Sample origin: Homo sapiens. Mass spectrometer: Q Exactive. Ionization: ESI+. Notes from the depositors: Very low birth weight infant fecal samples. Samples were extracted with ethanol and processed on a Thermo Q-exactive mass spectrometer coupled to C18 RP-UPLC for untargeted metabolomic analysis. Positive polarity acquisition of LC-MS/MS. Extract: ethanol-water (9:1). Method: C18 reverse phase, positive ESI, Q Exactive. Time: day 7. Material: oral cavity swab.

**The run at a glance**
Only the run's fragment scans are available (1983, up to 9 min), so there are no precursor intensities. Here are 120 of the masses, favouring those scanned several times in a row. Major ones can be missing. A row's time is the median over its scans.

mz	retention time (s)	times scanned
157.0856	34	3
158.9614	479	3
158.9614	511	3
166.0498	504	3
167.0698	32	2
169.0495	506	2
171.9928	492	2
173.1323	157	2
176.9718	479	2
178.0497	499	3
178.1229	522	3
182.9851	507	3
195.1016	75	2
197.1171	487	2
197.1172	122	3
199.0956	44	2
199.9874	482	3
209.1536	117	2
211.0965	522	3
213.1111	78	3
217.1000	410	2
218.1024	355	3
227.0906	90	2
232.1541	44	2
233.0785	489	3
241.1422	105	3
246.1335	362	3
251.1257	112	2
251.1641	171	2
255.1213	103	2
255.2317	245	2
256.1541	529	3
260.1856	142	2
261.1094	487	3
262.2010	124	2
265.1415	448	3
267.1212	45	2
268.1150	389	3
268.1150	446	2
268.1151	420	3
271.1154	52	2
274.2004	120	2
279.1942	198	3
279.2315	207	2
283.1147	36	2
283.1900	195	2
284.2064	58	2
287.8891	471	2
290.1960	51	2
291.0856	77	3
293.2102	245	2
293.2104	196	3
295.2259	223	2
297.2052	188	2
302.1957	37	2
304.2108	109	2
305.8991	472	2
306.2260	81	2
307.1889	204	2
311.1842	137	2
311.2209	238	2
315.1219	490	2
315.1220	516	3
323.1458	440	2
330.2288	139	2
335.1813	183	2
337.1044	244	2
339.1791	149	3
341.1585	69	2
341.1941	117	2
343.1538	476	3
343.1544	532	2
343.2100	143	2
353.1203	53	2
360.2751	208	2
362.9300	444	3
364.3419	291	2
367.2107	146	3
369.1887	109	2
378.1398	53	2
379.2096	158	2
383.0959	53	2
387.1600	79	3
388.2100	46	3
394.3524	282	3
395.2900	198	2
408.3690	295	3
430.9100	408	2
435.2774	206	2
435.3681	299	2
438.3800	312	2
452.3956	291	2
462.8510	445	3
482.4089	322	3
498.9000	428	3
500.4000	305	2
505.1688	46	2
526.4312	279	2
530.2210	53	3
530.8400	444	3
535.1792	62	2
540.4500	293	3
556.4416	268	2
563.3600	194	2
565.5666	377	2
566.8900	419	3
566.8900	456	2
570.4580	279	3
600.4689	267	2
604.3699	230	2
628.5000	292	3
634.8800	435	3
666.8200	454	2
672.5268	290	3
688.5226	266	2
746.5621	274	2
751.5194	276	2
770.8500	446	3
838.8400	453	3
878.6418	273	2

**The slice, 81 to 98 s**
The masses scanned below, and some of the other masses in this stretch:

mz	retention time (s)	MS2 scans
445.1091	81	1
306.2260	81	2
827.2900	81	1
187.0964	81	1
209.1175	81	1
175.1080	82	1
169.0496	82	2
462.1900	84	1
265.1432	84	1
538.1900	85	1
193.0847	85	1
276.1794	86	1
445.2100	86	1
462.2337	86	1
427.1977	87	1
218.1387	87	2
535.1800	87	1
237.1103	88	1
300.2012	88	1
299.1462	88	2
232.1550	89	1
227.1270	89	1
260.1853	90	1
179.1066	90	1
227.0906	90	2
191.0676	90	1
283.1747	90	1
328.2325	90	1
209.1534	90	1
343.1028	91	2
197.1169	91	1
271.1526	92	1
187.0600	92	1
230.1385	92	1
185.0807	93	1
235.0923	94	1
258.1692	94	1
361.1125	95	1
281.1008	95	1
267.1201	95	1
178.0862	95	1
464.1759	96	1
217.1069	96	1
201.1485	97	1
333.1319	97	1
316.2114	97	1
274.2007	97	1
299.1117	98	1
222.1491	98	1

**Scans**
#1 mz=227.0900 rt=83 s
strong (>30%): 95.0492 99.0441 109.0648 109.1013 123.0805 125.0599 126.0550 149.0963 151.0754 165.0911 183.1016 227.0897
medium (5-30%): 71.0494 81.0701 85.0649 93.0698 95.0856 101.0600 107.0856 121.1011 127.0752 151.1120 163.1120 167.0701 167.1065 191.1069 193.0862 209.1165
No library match. No formula scored well. Mass differences fit C2H4O2 to 167.0701. Small ions: 151.1120 C10H15O+, 125.0599 C7H9O2+, 109.1013 C8H13+, 109.0648 C7H9O+, 107.0856 C8H11+, 101.0600 C5H9O2+, 99.0441 C5H7O2+, 95.0856 C7H11+, 95.0492 C6H7O+, 93.0698 C7H9+, 85.0649 C5H9O+, 81.0701 C6H9+, 71.0494 C4H7O+.

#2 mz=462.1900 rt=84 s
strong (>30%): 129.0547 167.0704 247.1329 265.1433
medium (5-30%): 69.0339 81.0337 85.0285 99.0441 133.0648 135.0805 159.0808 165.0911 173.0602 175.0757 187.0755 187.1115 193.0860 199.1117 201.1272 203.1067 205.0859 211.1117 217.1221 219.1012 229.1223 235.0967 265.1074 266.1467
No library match. Tentative formulas, best first: C27H28NO6+, score 0.61; C19H32N3O8S+, score 0.32. If C27H28NO6+: assigned product ions: 265.1433 C15H21O4+, 265.1074 C14H17O5+, 247.1329 C15H19O3+, 235.0967 C13H15O4+, 229.1223 C15H17O2+, 219.1012 C13H15O3+, 217.1221 C14H17O2+, 211.1117 C15H15O+, 205.0859 C12H13O3+, 203.1067 C13H15O2+, 201.1272 C14H17O+, 199.1117 C14H15O+, 193.0860 C11H13O3+, 187.1115 C13H15O+, 187.0755 C12H11O2+, 175.0757 C11H11O2+, 173.0602 C11H9O2+, 167.0704 C9H11O3+, 165.0911 C10H13O2+, 159.0808 C11H11O+, 133.0648 C9H9O+, 129.0547 C6H9O3+, 99.0441 C5H7O2+, 85.0285 C4H5O2+, 81.0337 C5H5O+, 69.0339 C4H5O+.

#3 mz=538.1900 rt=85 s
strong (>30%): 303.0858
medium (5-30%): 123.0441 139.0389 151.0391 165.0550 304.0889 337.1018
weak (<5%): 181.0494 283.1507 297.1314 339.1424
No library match. Tentative formulas, best first: C23H33NNaO12+, score 0.36. Small ions: 123.0441 C7H7O2+.

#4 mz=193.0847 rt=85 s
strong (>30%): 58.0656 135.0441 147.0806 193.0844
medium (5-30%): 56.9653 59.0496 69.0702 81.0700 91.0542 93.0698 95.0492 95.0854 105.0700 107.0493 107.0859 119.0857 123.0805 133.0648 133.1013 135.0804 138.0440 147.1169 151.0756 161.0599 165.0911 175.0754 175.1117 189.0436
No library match. No formula scored well. Mass differences fit C2H4O2 to 133.0648. Small ions: 119.0857 C9H11+, 107.0859 C8H11+, 107.0493 C7H7O+, 105.0700 C8H9+, 95.0854 C7H11+, 95.0492 C6H7O+, 93.0698 C7H9+, 91.0542 C7H7+, 81.0700 C6H9+, 69.0702 C5H9+, 59.0496 C3H7O+, 58.0656 C3H8N+.

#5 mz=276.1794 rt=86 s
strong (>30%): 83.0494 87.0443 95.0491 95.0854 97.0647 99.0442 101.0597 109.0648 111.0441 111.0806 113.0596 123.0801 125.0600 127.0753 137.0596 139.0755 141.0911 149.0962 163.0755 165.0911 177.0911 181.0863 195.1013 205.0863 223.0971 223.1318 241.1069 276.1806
Best ion formula, uncertain: C13H26NO5+. This ion alone may not settle the call. Estimated probability 0.73.
Annotated peaks: 83.0494 C5H7O+ | 87.0443 C4H7O2+ | 95.0491 C6H7O+ | 95.0854 C7H11+ | 97.0647 C6H9O+ | 99.0442 C5H7O2+ | 101.0597 C5H9O2+ | 109.0648 C7H9O+ | 111.0441 C6H7O2+ | 111.0806 C7H11O+ | 113.0596 C6H9O2+ | 125.0600 C7H9O2+ | 127.0753 C7H11O2+ | 137.0596 C8H9O2+ | 139.0755 C8H11O2+ | 141.0911 C8H13O2+ | 163.0755 C10H11O2+ | 165.0911 C10H13O2+ | 177.0911 C11H13O2+ | 181.0863 C10H13O3+ | 195.1013 C11H15O3+ | 223.1318 C13H19O3+ | 276.1806 C13H26NO5+ precursor

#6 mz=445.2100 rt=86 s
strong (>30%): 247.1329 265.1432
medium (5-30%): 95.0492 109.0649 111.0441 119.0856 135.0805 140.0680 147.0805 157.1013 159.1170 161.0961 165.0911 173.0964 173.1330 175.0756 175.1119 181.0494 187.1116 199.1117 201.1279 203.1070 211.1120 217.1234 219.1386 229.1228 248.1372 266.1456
[M+H]+ of C21H32O10; probably dihydrophaseic acid 4-O-glucoside, CC(C=CC1(O)C2(C)COC1(C)CC(OC1OC(CO)C(O)C(O)C1O)C2)=CC(=O)O or a near isomer. Estimated probability 0.84. Likely class: Prenol lipids.
Annotated peaks: 95.0492 C6H7O+ | 109.0649 C7H9O+ | 111.0441 C6H7O2+ | 119.0856 C9H11+ | 147.0805 C10H11O+ | 157.1013 C12H13+ | 159.1170 C12H15+ | 161.0961 C11H13O+ | 165.0911 C10H13O2+ | 173.0964 C12H13O+ | 173.1330 C13H17+ | 175.0756 C11H11O2+ | 175.1119 C12H15O+ | 181.0494 C9H9O4+ | 187.1116 C13H15O+ | 199.1117 C14H15O+ | 201.1279 C14H17O+ | 203.1070 C13H15O2+ | 211.1120 C15H15O+ | 217.1234 C14H17O2+ | 219.1386 C14H19O2+ | 229.1228 C15H17O2+ | 247.1329 C15H19O3+ | 265.1432 C15H21O4+

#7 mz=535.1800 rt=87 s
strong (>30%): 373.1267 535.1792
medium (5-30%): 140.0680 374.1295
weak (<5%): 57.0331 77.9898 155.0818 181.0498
Composition C24H32NaO12+; not identified further. This scan alone may not settle the call. Estimated probability 0.93.
Annotated peaks: 57.0331 C3H5O+ | 181.0498 C9H9O4+ | 373.1267 C18H22NaO7+ | 535.1792 C24H32NaO12+ precursor

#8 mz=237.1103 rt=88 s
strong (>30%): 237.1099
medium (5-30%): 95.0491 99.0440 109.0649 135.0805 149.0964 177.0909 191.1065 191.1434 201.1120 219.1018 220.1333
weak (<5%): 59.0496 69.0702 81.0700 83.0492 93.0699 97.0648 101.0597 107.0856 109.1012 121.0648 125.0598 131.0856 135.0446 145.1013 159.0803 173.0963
Likely formula C11H18O4 ([M+Na]+, ion C11H18NaO4+). This scan alone may not settle the call. Estimated probability 0.74.
Annotated peaks: 59.0496 C3H7O+ | 69.0702 C5H9+ | 81.0700 C6H9+ | 83.0492 C5H7O+ | 93.0699 C7H9+ | 95.0491 C6H7O+ | 97.0648 C6H9O+ | 99.0440 C5H7O2+ | 101.0597 C5H9O2+ | 107.0856 C8H11+ | 109.0649 C7H9O+ | 109.1012 C8H13+ | 121.0648 C8H9O+ | 125.0598 C7H9O2+ | 131.0856 C10H11+ | 135.0446 C8H7O2+ | 145.1013 C11H13+ | 159.0803 C11H11O+ | 177.0909 C11H13O2+ | 201.1120 C10H17O4+ | 237.1099 C11H18NaO4+ precursor

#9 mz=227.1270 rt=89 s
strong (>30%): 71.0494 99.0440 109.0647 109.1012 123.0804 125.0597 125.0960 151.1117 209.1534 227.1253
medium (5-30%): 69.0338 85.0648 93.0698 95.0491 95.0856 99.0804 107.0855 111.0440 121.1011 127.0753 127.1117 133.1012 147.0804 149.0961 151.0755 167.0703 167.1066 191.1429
Composition C12H19O4+; not identified further. This scan alone may not settle the call. Estimated probability 0.95.
Annotated peaks: 69.0338 C4H5O+ | 71.0494 C4H7O+ | 85.0648 C5H9O+ | 93.0698 C7H9+ | 95.0491 C6H7O+ | 95.0856 C7H11+ | 99.0440 C5H7O2+ | 99.0804 C6H11O+ | 107.0855 C8H11+ | 109.0647 C7H9O+ | 109.1012 C8H13+ | 111.0440 C6H7O2+ | 125.0597 C7H9O2+ | 127.0753 C7H11O2+ | 127.1117 C8H15O+ | 147.0804 C10H11O+ | 151.0755 C9H11O2+ | 151.1117 C10H15O+ | 167.0703 C9H11O3+ | 167.1066 C10H15O2+ | 227.1253 C12H19O4+ precursor

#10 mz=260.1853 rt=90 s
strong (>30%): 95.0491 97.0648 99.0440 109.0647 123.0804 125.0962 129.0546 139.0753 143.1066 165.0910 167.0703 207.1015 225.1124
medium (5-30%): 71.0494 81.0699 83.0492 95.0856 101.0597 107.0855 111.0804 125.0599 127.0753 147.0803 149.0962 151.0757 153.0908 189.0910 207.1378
Likely formula C13H22O4 ([M+NH4]+, ion C13H26NO4+). This scan alone may not settle the call. Estimated probability 0.76.
Annotated peaks: 71.0494 C4H7O+ | 81.0699 C6H9+ | 83.0492 C5H7O+ | 95.0491 C6H7O+ | 95.0856 C7H11+ | 97.0648 C6H9O+ | 99.0440 C5H7O2+ | 101.0597 C5H9O2+ | 107.0855 C8H11+ | 109.0647 C7H9O+ | 111.0804 C7H11O+ | 125.0599 C7H9O2+ | 127.0753 C7H11O2+ | 129.0546 C6H9O3+ | 139.0753 C8H11O2+ | 143.1066 C8H15O2+ | 147.0803 C10H11O+ | 165.0910 C10H13O2+ | 207.1378 C13H19O2+

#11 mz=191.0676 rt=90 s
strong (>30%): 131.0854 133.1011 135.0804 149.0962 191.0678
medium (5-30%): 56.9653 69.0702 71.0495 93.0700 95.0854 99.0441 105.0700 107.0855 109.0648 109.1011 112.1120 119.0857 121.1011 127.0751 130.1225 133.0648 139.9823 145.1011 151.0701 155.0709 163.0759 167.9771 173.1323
Best ion formula, uncertain: C9H12NaO3+. This ion alone may not settle the call.

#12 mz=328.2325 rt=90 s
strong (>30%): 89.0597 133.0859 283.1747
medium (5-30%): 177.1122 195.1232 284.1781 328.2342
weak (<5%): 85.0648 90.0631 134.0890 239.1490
[M+NH4]+ of C14H30O7; best candidate, uncertain: CCOCCOCCOCCOCCOCCOCCO. Estimated probability 0.62. Likely class: Organooxygen compounds.
Annotated peaks: 89.0597 C4H9O2+ | 177.1122 C8H17O4+ | 195.1232 C8H19O5+ | 239.1490 C10H23O6+ | 283.1747 C12H27O7+ | 328.2342 C14H34NO7+ precursor
Ranked candidates for C14H30O7 [M+NH4]+: CCOCCOCCOCCOCCOCCOCCO, p=62% | none of these, p=38%

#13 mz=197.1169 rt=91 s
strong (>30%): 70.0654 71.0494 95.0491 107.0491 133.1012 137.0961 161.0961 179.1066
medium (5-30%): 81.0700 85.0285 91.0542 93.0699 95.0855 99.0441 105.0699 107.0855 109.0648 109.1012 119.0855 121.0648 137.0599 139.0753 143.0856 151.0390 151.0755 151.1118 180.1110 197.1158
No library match. No formula scored well. Mass differences fit H2O to 179.1066, 2 H2O to 161.0961, CH2O2 to 151.1118, C2H4O2 to 137.0961. Small ions: 151.1118 C10H15O+, 137.0961 C9H13O+, 119.0855 C9H11+, 109.1012 C8H13+, 109.0648 C7H9O+, 107.0855 C8H11+, 105.0699 C8H9+, 95.0855 C7H11+, 93.0699 C7H9+, 91.0542 C7H7+, 85.0285 C4H5O2+, 81.0700 C6H9+, 71.0494 C4H7O+.

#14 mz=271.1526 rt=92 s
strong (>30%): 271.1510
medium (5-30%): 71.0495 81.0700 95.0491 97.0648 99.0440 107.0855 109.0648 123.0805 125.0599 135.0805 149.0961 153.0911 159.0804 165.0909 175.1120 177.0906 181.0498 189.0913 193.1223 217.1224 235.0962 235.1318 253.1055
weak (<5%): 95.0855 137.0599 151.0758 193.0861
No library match. Tentative formulas, best first: C14H23O5+, score 0.77. If C14H23O5+: peaks explained: 235.1318 C14H19O3+, 217.1224 C14H17O2+, 193.1223 C12H17O2+, 193.0861 C11H13O3+, 189.0913 C12H13O2+, 177.0906 C11H13O2+, 175.1120 C12H15O+, 165.0909 C10H13O2+, 159.0804 C11H11O+, 153.0911 C9H13O2+, 151.0758 C9H11O2+, 137.0599 C8H9O2+, 125.0599 C7H9O2+, 109.0648 C7H9O+, 107.0855 C8H11+, 99.0440 C5H7O2+, 97.0648 C6H9O+, 95.0855 C7H11+, 95.0491 C6H7O+, 81.0700 C6H9+, 71.0495 C4H7O+. Mass differences fit 2 H2O to 235.1318.

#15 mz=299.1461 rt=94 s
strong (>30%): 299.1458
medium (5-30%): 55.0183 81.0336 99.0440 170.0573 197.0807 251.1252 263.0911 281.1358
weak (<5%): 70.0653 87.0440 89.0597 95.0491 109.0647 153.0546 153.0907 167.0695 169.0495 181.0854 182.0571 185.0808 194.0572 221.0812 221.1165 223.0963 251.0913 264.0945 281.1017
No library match. No formula scored well. Mass differences fit H2O to 281.1358. Small ions: 89.0597 C4H9O2+, 87.0440 C4H7O2+, 81.0336 C5H5O+, 70.0653 C4H8N+, 55.0183 C3H3O+. Possible markers: 89.0597 (polyethylene glycol unit).

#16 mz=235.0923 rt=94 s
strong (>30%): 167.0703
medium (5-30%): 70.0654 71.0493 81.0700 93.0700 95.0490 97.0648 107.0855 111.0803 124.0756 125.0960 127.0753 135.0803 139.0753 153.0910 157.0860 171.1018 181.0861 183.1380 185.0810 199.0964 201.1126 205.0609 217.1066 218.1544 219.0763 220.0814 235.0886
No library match. No formula scored well. Small ions: 157.0860 C8H13O3+, 107.0855 C8H11+, 97.0648 C6H9O+, 93.0700 C7H9+, 81.0700 C6H9+, 71.0493 C4H7O+, 70.0654 C4H8N+. Possible markers: 70.0654 (proline immonium).

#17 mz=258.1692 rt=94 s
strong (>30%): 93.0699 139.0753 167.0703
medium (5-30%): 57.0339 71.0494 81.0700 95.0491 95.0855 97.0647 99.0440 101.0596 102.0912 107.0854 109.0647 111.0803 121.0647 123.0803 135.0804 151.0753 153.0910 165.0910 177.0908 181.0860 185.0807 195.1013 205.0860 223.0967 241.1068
Best ion formula, uncertain: C13H24NO4+. Estimated probability 0.63.
Annotated peaks: 57.0339 C3H5O+ | 71.0494 C4H7O+ | 81.0700 C6H9+ | 93.0699 C7H9+ | 95.0491 C6H7O+ | 95.0855 C7H11+ | 97.0647 C6H9O+ | 99.0440 C5H7O2+ | 101.0596 C5H9O2+ | 107.0854 C8H11+ | 109.0647 C7H9O+ | 111.0803 C7H11O+ | 121.0647 C8H9O+ | 139.0753 C8H11O2+ | 153.0910 C9H13O2+ | 165.0910 C10H13O2+ | 177.0908 C11H13O2+ | 181.0860 C10H13O3+ | 185.0807 C9H13O4+ | 195.1013 C11H15O3+

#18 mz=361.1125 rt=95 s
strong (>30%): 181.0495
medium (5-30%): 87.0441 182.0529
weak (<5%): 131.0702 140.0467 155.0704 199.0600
[M+H]+ of C15H20O10; a weak lead is COc1cc(C(=O)OCC2OC(O)C(O)C(O)C2O)cc(OC)c1O or something close to it. Estimated probability 0.53.
Annotated peaks: 87.0441 C4H7O2+ | 155.0704 C8H11O3+ | 181.0495 C9H9O4+ | 199.0600 C9H11O5+

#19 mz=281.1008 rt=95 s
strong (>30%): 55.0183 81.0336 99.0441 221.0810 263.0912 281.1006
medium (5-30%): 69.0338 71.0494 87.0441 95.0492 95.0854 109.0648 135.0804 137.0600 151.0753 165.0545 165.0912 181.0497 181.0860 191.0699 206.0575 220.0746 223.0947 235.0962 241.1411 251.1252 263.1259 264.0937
Best ion formula, uncertain: C12H18NaO6+. This ion alone may not settle the call. Estimated probability 0.88.
Annotated peaks: 55.0183 C3H3O+ | 69.0338 C4H5O+ | 71.0494 C4H7O+ | 81.0336 C5H5O+ | 87.0441 C4H7O2+ | 95.0492 C6H7O+ | 95.0854 C7H11+ | 99.0441 C5H7O2+ | 109.0648 C7H9O+ | 137.0600 C8H9O2+ | 151.0753 C9H11O2+ | 165.0545 C9H9O3+ | 165.0912 C10H13O2+ | 181.0497 C9H9O4+ | 181.0860 C10H13O3+ | 191.0699 C11H11O3+ | 221.0810 C12H13O4+ | 223.0947 C10H16NaO4+ | 281.1006 C12H18NaO6+ precursor

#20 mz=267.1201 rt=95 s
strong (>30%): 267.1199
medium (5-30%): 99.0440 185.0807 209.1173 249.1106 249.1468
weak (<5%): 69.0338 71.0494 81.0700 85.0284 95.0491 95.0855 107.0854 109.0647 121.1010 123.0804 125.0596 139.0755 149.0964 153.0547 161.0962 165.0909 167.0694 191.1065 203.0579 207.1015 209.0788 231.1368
Likely formula C12H20O5 ([M+Na]+, ion C12H20NaO5+). This scan alone may not settle the call. Estimated probability 0.70.
Annotated peaks: 69.0338 C4H5O+ | 71.0494 C4H7O+ | 81.0700 C6H9+ | 85.0284 C4H5O2+ | 95.0491 C6H7O+ | 95.0855 C7H11+ | 99.0440 C5H7O2+ | 107.0854 C8H11+ | 109.0647 C7H9O+ | 125.0596 C7H9O2+ | 139.0755 C8H11O2+ | 153.0547 C8H9O3+ | 161.0962 C11H13O+ | 165.0909 C10H13O2+ | 167.0694 C9H11O3+ | 185.0807 C9H13O4+ | 191.1065 C12H15O2+ | 207.1015 C12H15O3+ | 209.0788 C9H14NaO4+ | 209.1173 C12H17O3+ | 249.1106 C12H18NaO4+ | 267.1199 C12H20NaO5+ precursor

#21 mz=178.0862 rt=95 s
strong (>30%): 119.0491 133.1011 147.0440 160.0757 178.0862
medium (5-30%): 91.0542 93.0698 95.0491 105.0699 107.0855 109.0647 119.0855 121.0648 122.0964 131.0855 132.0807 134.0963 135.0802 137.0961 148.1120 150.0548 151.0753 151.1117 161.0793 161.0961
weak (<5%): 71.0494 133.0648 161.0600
Likely formula C10H11NO2 ([M+H]+, ion C10H12NO2+). Estimated probability 0.87.
Annotated peaks: 71.0494 C4H7O+ | 91.0542 C7H7+ | 93.0698 C7H9+ | 95.0491 C6H7O+ | 105.0699 C8H9+ | 107.0855 C8H11+ | 109.0647 C7H9O+ | 119.0491 C8H7O+ | 119.0855 C9H11+ | 121.0648 C8H9O+ | 122.0964 C8H12N+ | 132.0807 C9H10N+ | 133.0648 C9H9O+ | 134.0963 C9H12N+ | 147.0440 C9H7O2+ | 150.0548 C8H8NO2+ | 151.0753 C9H11O2+ | 160.0757 C10H10NO+ | 161.0600 C10H9O2+ | 178.0862 C10H12NO2+ precursor

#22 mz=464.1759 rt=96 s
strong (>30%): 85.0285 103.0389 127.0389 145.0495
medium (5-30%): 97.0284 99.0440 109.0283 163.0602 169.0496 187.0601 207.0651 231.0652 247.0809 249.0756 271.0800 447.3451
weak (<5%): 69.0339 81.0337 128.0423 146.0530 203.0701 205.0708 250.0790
[M+NH4]+ of C19H26O12; a weak lead is COc1cc(OC2OC(COC(=O)CC(C)(O)CC(=O)O)C(O)C(O)C2O)ccc1O or something close to it. Estimated probability 0.51.
Annotated peaks: 69.0339 C4H5O+ | 85.0285 C4H5O2+ | 97.0284 C5H5O2+ | 99.0440 C5H7O2+ | 103.0389 C4H7O3+ | 109.0283 C6H5O2+ | 127.0389 C6H7O3+ | 145.0495 C6H9O4+ | 163.0602 C6H11O5+ | 169.0496 C8H9O4+ | 187.0601 C8H11O5+ | 203.0701 C12H11O3+ | 207.0651 C11H11O4+ | 231.0652 C13H11O4+ | 247.0809 C10H15O7+ | 249.0756 C13H13O5+ | 271.0800 C12H15O7+
Ranked candidates for C19H26O12 [M+NH4]+: COc1cc(OC2OC(COC(=O)CC(C)(O)CC(=O)O)C(O)C(O)C2O)ccc1O, p=28% | none of these, p=72%

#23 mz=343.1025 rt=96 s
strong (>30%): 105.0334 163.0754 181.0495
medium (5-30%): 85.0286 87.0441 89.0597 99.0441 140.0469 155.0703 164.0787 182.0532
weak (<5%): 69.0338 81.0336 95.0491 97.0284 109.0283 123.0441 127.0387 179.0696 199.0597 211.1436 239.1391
[M+H-H2O]+ of C15H20O10; a weak lead is COc1cc(C(=O)OCC2OC(O)C(O)C(O)C2O)cc(OC)c1O or something close to it. Estimated probability 0.54. Likely class: Tannins.
Annotated peaks: 69.0338 C4H5O+ | 81.0336 C5H5O+ | 85.0286 C4H5O2+ | 87.0441 C4H7O2+ | 89.0597 C4H9O2+ | 95.0491 C6H7O+ | 99.0441 C5H7O2+ | 105.0334 C7H5O+ | 109.0283 C6H5O2+ | 127.0387 C6H7O3+ | 155.0703 C8H11O3+ | 163.0754 C10H11O2+ | 181.0495 C9H9O4+ | 199.0597 C9H11O5+

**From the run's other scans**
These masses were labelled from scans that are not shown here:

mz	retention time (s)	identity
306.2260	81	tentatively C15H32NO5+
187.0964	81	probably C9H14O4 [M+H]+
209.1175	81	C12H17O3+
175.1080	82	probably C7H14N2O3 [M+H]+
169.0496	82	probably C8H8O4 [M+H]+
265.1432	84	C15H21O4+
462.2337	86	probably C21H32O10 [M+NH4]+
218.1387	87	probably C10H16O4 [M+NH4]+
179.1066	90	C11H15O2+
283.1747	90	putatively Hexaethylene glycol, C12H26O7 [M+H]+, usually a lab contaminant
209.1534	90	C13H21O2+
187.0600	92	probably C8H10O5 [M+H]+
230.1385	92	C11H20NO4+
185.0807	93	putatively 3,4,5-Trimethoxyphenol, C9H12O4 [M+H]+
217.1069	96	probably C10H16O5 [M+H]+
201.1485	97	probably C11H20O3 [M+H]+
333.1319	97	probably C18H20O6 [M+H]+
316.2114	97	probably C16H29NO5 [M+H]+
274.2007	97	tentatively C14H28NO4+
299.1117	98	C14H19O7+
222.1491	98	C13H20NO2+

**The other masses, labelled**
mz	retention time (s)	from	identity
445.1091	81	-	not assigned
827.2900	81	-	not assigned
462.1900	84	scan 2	not assigned
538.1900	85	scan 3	not assigned
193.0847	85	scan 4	not assigned
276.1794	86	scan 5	tentatively C13H26NO5+
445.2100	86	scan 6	likely dihydrophaseic acid 4-O-glucoside or an isomer, C21H32O10 [M+H]+
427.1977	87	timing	probably [M+H-H2O]+ of the molecule that gives 462.2337 (C21H32O10)
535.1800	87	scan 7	probably C24H32NaO12+
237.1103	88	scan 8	probably C11H18O4 [M+Na]+
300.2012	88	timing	probably [M+NH4]+ of the molecule that gives 283.1747 (putatively Hexaethylene glycol), usually a lab contaminant
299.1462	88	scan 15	not assigned
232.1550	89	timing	probably [M+NH4]+ of the molecule that gives 237.1103 (C11H18O4)
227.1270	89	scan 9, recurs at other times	probably C12H19O4+ (perhaps background, or a peak's tail)
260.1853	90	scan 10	probably C13H22O4 [M+NH4]+
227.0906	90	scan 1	not assigned
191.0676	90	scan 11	tentatively C9H12NaO3+
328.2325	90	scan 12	tentatively CCOCCOCCOCCOCCOCCOCCO, C14H30O7 [M+NH4]+, usually a lab contaminant
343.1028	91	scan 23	tentatively COc1cc(C(=O)OCC2OC(O)C(O)C(O)C2O)cc(OC)c1O or an isomer, C15H20O10 [M+H-H2O]+
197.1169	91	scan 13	not assigned
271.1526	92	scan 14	not assigned
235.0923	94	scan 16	not assigned
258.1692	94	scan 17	tentatively C13H24NO4+
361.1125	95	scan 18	tentatively COc1cc(C(=O)OCC2OC(O)C(O)C(O)C2O)cc(OC)c1O or an isomer, C15H20O10 [M+H]+
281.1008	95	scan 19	tentatively C12H18NaO6+
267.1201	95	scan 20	probably C12H20O5 [M+Na]+
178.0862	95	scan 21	probably C10H11NO2 [M+H]+
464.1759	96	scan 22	tentatively COc1cc(OC2OC(COC(=O)CC(C)(O)CC(=O)O)C(O)C(O)C2O)ccc1O or an isomer, C19H26O12 [M+NH4]+

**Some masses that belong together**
- At 86 s, 2 masses probably come from one molecule, C21H32O10: 462.2337 [M+NH4]+ and 427.1977 [M+H-H2O]+.
- At 88 s, 2 masses probably come from one molecule, C11H18O4: 237.1103 [M+Na]+ and 232.1550 [M+NH4]+.
- At 90 s, 2 masses probably come from one molecule, putatively Hexaethylene glycol (C12H26O7), usually a lab contaminant: 283.1747 [M+H]+ and 300.2012 [M+NH4]+.